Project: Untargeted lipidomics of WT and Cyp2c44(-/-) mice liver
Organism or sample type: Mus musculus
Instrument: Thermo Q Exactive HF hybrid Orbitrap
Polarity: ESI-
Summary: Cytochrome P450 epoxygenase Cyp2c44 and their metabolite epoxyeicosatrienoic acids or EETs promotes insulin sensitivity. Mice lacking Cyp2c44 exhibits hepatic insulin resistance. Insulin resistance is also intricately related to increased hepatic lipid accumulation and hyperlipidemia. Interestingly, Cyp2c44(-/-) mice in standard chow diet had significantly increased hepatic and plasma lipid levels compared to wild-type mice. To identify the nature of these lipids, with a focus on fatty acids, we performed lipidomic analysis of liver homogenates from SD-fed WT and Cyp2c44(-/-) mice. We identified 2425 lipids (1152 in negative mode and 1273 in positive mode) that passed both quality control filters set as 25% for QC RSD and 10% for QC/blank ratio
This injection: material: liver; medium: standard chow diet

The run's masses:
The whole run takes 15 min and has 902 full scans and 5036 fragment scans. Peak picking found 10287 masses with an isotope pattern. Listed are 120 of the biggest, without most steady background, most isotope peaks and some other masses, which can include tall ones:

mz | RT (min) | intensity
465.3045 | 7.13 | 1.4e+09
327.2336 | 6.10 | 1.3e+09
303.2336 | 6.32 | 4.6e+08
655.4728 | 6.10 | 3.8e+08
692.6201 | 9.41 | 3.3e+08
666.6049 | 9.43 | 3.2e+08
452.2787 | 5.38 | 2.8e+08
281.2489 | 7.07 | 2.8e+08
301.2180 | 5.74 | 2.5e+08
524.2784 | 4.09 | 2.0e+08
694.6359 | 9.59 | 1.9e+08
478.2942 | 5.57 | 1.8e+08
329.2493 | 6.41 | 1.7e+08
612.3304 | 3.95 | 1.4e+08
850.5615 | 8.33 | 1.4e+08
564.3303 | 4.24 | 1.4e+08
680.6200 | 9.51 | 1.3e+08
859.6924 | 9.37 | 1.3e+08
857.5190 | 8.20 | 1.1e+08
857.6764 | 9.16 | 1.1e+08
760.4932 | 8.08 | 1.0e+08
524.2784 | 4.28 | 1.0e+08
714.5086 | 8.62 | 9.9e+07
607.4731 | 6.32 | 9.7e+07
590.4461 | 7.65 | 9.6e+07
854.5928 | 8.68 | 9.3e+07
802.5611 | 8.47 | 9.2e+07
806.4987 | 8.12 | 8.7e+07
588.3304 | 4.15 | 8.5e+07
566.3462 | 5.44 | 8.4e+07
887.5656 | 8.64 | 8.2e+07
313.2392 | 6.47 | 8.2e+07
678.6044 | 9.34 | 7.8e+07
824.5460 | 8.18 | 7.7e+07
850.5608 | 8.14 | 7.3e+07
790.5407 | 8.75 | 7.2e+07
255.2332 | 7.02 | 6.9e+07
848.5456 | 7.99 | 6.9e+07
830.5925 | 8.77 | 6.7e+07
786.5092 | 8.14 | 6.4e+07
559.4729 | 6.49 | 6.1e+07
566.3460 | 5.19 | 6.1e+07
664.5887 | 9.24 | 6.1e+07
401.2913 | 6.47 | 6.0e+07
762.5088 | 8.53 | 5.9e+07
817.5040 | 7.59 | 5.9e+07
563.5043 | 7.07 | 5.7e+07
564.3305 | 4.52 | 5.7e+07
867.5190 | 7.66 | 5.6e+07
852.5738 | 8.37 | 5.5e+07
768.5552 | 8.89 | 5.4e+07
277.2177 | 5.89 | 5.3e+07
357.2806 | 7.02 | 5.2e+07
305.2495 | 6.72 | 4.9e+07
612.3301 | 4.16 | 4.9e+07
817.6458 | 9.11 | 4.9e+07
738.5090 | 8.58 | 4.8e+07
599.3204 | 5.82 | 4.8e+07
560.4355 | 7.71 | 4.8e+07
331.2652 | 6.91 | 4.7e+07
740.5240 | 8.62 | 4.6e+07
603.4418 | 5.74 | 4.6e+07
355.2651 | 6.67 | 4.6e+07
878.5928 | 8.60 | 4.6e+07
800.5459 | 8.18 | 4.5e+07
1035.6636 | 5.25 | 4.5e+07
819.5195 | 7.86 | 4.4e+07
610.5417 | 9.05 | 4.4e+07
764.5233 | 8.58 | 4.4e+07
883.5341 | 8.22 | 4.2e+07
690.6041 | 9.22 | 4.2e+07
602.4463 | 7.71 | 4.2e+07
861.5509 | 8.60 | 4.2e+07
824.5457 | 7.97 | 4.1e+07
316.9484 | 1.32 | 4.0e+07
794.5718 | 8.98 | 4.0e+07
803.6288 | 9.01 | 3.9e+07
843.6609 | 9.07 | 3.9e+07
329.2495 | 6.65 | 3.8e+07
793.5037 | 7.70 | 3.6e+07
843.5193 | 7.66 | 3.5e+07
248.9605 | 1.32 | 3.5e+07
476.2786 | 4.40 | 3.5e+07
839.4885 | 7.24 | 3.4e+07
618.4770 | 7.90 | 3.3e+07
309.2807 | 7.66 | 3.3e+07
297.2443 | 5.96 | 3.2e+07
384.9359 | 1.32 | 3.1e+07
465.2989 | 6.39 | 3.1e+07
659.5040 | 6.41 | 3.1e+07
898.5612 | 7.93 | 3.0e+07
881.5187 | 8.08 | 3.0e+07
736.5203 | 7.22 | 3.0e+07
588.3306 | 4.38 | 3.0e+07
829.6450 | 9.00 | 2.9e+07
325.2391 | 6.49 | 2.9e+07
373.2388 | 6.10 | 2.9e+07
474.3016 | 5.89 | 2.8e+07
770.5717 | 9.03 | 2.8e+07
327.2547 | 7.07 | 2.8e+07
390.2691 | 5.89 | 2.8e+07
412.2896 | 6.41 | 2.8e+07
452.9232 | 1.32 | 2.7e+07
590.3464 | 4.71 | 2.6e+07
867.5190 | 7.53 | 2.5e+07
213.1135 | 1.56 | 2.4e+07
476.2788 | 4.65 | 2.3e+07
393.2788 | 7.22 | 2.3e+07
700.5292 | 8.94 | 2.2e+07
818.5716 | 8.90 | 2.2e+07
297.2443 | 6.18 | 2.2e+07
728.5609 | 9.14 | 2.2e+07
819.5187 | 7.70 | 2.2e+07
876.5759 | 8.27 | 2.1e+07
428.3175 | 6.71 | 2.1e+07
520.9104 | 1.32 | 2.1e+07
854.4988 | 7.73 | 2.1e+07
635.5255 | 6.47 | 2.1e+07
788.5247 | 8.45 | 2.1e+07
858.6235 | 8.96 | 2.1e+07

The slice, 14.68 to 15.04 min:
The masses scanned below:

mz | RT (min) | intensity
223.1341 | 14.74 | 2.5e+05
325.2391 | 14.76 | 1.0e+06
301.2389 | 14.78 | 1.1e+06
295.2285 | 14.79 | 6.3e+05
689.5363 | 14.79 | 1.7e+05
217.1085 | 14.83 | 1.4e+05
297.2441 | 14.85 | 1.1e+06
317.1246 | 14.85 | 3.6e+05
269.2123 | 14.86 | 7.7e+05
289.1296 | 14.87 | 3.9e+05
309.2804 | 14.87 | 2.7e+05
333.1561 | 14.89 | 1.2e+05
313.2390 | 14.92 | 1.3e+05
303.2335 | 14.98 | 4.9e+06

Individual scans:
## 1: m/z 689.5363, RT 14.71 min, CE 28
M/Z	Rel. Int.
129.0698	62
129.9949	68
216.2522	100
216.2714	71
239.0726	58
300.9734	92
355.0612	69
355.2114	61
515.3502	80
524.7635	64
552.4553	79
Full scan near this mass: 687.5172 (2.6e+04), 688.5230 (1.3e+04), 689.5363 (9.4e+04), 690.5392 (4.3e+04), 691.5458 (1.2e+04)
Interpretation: Best ion formula, uncertain: C42H73O7-. Much of the strong signal is not assigned to this ion.

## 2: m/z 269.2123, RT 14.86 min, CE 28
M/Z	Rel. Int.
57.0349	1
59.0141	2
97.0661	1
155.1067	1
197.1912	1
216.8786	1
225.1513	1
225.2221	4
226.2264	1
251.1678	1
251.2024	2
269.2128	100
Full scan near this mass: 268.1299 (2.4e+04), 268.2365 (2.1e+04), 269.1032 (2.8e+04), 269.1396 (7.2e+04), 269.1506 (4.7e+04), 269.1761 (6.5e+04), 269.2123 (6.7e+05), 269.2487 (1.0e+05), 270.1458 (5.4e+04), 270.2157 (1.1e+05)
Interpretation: Ion C16H29O3-, likely [M-H]- of C16H30O3; structure open. Confidence 0.95.
Chance of each structure for C16H30O3 [M-H]-:
  16-oxohexadecanoic acid, O=CCCCCCCCCCCCCCCC(=O)O (0.17)
  15-oxo-hexadecanoic acid, CC(=O)CCCCCCCCCCCCCC(=O)O (0.07)
  14-oxohexadecanoic acid, CCC(=O)CCCCCCCCCCCCC(=O)O (0.06)
  11-Oxohexadecanoic acid, CCCCCC(=O)CCCCCCCCCC(=O)O (0.05)
  4-keto palmitic acid, CCCCCCCCCCCCC(=O)CCC(=O)O (0.03)
  something else (0.62)
Peaks:
  57.0349: C3H5O-
  59.0141: C2H3O2-
  97.0661: C6H9O-
  197.1912: C13H25O- loss of C3H4O2
  225.2221: C15H29O- loss of CO2
  251.2024: C16H27O2- loss of H2O
  269.2128: C16H29O3- precursor

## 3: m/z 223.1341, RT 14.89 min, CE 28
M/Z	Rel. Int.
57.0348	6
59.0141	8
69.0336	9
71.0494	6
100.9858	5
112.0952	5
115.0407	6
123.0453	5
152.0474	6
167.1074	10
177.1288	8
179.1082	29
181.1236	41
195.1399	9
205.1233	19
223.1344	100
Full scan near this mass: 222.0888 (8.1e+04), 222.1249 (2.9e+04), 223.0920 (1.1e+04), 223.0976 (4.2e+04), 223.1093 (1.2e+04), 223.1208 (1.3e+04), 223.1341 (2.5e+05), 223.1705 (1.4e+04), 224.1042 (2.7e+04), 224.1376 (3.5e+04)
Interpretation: Ion formula C13H19O3-; adduct and structure open. Confidence 1.00.
Peaks:
  57.0348: C3H5O-
  59.0141: C2H3O2-
  71.0494: C4H7O-
  115.0407: C5H7O3-
  123.0453: C7H7O2-
  152.0474: C8H8O3-•
  167.1074: C10H15O2- loss of C3H4O
  177.1288: C12H17O- loss of CH2O2
  179.1082: C11H15O2- loss of C2H4O
  181.1236: C11H17O2- loss of C2H2O
  195.1399: C12H19O2- loss of CO
  205.1233: C13H17O2- loss of H2O
  223.1344: C13H19O3- precursor

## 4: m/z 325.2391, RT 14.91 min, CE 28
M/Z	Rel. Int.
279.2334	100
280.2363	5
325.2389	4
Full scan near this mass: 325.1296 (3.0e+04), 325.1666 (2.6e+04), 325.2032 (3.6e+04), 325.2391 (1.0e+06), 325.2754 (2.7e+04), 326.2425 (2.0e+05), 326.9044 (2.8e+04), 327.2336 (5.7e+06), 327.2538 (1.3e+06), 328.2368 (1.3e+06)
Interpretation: Ion formula C19H33O4-; adduct and structure open. Confidence 0.99.
Peaks:
  279.2334: C18H31O2- loss of CH2O2
  325.2389: C19H33O4- precursor

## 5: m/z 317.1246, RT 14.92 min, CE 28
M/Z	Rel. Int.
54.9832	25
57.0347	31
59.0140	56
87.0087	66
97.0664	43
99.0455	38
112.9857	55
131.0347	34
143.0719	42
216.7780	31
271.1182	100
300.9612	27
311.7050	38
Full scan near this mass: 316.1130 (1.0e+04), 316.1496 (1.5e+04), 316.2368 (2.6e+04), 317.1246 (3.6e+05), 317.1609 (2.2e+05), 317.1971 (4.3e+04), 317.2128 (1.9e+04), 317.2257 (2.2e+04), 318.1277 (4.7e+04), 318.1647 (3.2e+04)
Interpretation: Ion formula C14H21O8-; adduct and structure open. Confidence 0.94.
Peaks:
  57.0347: C3H5O-
  59.0140: C2H3O2-
  87.0087: C3H3O3-
  97.0664: C6H9O-
  99.0455: C5H7O2-
  131.0347: C5H7O4-
  143.0719: C7H11O3-
  271.1182: C13H19O6- loss of CH2O2

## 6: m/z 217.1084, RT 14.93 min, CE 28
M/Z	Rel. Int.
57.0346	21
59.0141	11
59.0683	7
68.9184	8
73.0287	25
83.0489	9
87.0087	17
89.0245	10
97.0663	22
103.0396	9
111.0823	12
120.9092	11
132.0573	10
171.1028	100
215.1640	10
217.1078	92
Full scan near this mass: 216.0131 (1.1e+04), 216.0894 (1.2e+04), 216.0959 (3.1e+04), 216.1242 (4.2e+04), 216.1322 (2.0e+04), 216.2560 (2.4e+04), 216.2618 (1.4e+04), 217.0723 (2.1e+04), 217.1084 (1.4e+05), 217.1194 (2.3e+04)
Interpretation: Ion formula C10H17O5-; adduct and structure open. Confidence 1.00.
Peaks:
  57.0346: C3H5O-
  59.0141: C2H3O2-
  73.0287: C3H5O2-
  87.0087: C3H3O3-
  89.0245: C3H5O3-
  97.0663: C6H9O-
  103.0396: C4H7O3-
  111.0823: C7H11O-
  171.1028: C9H15O3- loss of CH2O2
  217.1078: C10H17O5- precursor

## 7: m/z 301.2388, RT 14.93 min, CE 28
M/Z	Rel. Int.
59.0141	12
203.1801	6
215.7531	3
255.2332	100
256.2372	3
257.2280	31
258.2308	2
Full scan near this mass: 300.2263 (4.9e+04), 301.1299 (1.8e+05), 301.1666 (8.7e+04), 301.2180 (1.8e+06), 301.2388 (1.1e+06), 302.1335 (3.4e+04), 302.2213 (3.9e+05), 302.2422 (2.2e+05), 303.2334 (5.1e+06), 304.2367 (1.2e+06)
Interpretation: Ion formula C17H33O4-; adduct and structure open. Confidence 1.00.
Peaks:
  59.0141: C2H3O2-
  203.1801: C15H23-
  255.2332: C16H31O2- loss of CH2O2

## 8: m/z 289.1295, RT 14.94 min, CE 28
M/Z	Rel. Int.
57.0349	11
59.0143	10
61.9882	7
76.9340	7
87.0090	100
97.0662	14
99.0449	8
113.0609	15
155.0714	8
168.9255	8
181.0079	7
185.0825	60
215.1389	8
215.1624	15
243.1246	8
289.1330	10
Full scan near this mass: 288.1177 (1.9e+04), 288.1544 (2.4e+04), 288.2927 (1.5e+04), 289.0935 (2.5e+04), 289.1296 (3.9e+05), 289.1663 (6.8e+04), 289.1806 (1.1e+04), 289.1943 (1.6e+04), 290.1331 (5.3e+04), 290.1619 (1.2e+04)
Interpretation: Ion formula C13H21O7-; adduct and structure open. Confidence 0.97.
Peaks:
  57.0349: C3H5O-
  59.0143: C2H3O2-
  87.0090: C3H3O3-
  97.0662: C6H9O-
  99.0449: C5H7O2-
  113.0609: C6H9O2-
  155.0714: C8H11O3-
  185.0825: C9H13O4-
  243.1246: C12H19O5- loss of CH2O2
  289.1330: C13H21O7- precursor

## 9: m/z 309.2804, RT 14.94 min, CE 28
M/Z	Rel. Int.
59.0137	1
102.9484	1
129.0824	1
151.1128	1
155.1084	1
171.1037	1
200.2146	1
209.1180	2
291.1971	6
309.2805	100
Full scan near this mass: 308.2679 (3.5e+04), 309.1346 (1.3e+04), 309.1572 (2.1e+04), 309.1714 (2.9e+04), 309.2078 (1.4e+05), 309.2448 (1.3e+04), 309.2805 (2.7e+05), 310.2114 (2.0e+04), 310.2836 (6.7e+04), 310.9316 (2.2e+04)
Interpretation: Best ion formula, uncertain: C20H37O2-.

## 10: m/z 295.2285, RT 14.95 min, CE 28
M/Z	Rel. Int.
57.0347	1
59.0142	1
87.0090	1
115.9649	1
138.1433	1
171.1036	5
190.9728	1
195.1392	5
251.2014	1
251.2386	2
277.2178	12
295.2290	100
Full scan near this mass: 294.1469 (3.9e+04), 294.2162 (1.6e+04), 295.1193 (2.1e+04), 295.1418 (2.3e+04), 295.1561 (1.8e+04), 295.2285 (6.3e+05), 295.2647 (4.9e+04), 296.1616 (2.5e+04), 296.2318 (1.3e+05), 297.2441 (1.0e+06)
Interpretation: Ion formula C18H31O3-; adduct and structure open. Confidence 1.00.
Peaks:
  57.0347: C3H5O-
  59.0142: C2H3O2-
  87.0090: C3H3O3-
  171.1036: C9H15O3-
  195.1392: C12H19O2-
  251.2014: C16H27O2- loss of C2H4O
  251.2386: C17H31O- loss of CO2
  277.2178: C18H29O2- loss of H2O
  295.2290: C18H31O3- precursor

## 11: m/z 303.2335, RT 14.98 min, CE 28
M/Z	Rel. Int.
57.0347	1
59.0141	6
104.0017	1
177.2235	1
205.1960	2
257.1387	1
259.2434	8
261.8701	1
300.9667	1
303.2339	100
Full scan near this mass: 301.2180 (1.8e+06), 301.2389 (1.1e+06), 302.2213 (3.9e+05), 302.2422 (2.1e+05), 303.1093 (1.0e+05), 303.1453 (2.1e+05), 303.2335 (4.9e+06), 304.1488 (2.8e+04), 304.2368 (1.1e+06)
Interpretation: Ion C20H31O2-, likely [M-H]- of C20H32O2; structure open. Confidence 0.94.
Peaks:
  57.0347: C3H5O-
  59.0141: C2H3O2-
  205.1960: C15H25- loss of C5H6O2
  259.2434: C19H31- loss of CO2
  303.2339: C20H31O2- precursor

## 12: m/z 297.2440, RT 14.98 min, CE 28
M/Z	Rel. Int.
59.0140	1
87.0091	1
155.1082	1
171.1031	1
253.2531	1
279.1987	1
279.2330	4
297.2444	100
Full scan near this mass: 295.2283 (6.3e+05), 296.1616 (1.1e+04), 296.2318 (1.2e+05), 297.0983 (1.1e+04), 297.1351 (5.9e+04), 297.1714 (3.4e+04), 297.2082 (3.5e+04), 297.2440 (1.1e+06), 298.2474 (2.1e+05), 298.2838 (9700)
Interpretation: Ion formula C18H33O3-; adduct and structure open. Confidence 1.00.
Peaks:
  59.0140: C2H3O2-
  87.0091: C3H3O3-
  155.1082: C9H15O2-
  171.1031: C9H15O3-
  253.2531: C17H33O- loss of CO2
  279.2330: C18H31O2- loss of H2O
  297.2444: C18H33O3- precursor

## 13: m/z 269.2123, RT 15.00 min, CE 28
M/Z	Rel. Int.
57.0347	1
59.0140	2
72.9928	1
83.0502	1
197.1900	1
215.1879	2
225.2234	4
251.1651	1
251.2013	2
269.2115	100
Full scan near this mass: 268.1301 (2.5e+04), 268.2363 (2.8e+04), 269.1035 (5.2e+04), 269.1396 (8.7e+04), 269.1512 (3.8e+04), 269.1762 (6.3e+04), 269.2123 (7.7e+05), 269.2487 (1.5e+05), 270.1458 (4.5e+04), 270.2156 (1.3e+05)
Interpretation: Ion C16H29O3-, likely [M-H]- of C16H30O3; structure open. Confidence 0.96. Likely class: Fatty Acyls.
Chance of each structure for C16H30O3 [M-H]-:
  16-oxohexadecanoic acid, O=CCCCCCCCCCCCCCCC(=O)O (0.17)
  15-oxo-hexadecanoic acid, CC(=O)CCCCCCCCCCCCCC(=O)O (0.07)
  14-oxohexadecanoic acid, CCC(=O)CCCCCCCCCCCCC(=O)O (0.06)
  11-Oxohexadecanoic acid, CCCCCC(=O)CCCCCCCCCC(=O)O (0.05)
  4-keto palmitic acid, CCCCCCCCCCCCC(=O)CCC(=O)O (0.03)
  something else (0.62)
Peaks:
  57.0347: C3H5O-
  59.0140: C2H3O2-
  72.9928: C2HO3-
  83.0502: C5H7O-
  225.2234: C15H29O- loss of CO2
  251.2013: C16H27O2- loss of H2O
  269.2115: C16H29O3- precursor

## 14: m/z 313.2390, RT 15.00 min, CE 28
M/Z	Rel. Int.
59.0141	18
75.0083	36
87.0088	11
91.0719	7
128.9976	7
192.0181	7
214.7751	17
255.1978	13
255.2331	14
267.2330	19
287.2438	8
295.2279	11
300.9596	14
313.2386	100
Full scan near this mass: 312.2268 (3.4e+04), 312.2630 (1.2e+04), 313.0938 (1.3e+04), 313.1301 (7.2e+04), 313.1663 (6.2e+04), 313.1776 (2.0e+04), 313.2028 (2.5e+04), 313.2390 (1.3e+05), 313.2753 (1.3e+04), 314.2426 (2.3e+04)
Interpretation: Ion formula C18H33O4-; adduct and structure open. Confidence 0.98.
Peaks:
  59.0141: C2H3O2-
  75.0083: C2H3O3-
  87.0088: C3H3O3-
  255.1978: C15H27O3- loss of C3H6O
  255.2331: C16H31O2- loss of C2H2O2
  267.2330: C17H31O2- loss of CH2O2
  295.2279: C18H31O3- loss of H2O
  313.2386: C18H33O4- precursor

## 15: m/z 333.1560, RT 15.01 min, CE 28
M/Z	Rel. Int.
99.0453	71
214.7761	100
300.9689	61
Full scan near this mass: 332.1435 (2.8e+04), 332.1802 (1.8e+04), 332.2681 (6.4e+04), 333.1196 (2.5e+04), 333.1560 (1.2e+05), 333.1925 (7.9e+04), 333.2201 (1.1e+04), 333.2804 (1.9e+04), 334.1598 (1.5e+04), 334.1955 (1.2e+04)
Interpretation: Best ion formula, uncertain: C15H25O8-. The spectrum may be mixed.

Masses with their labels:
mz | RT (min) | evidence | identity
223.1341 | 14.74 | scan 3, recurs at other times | C13H19O3- (perhaps background, or a peak's tail)
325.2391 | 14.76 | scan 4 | C19H33O4-
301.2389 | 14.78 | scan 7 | C17H33O4-
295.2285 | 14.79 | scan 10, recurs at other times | C18H31O3- (perhaps background, or a peak's tail)
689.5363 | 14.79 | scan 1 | tentatively C42H73O7- (the spectrum may be mixed)
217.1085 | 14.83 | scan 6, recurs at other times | C10H17O5- (perhaps background, or a peak's tail)
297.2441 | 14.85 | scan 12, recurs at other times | C18H33O3- (perhaps background, or a peak's tail)
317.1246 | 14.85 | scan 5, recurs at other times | C14H21O8- (perhaps background, or a peak's tail)
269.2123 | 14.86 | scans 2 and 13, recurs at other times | probably C16H30O3 [M-H]- (perhaps background, or a peak's tail)
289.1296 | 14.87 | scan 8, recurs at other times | C13H21O7- (perhaps background, or a peak's tail)
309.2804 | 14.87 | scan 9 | tentatively C20H37O2-
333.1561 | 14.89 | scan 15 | tentatively C15H25O8- (the spectrum may be mixed)
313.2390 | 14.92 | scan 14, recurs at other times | C18H33O4- (perhaps background, or a peak's tail)
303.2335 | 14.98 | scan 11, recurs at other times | probably C20H32O2 [M-H]- (perhaps background, or a peak's tail)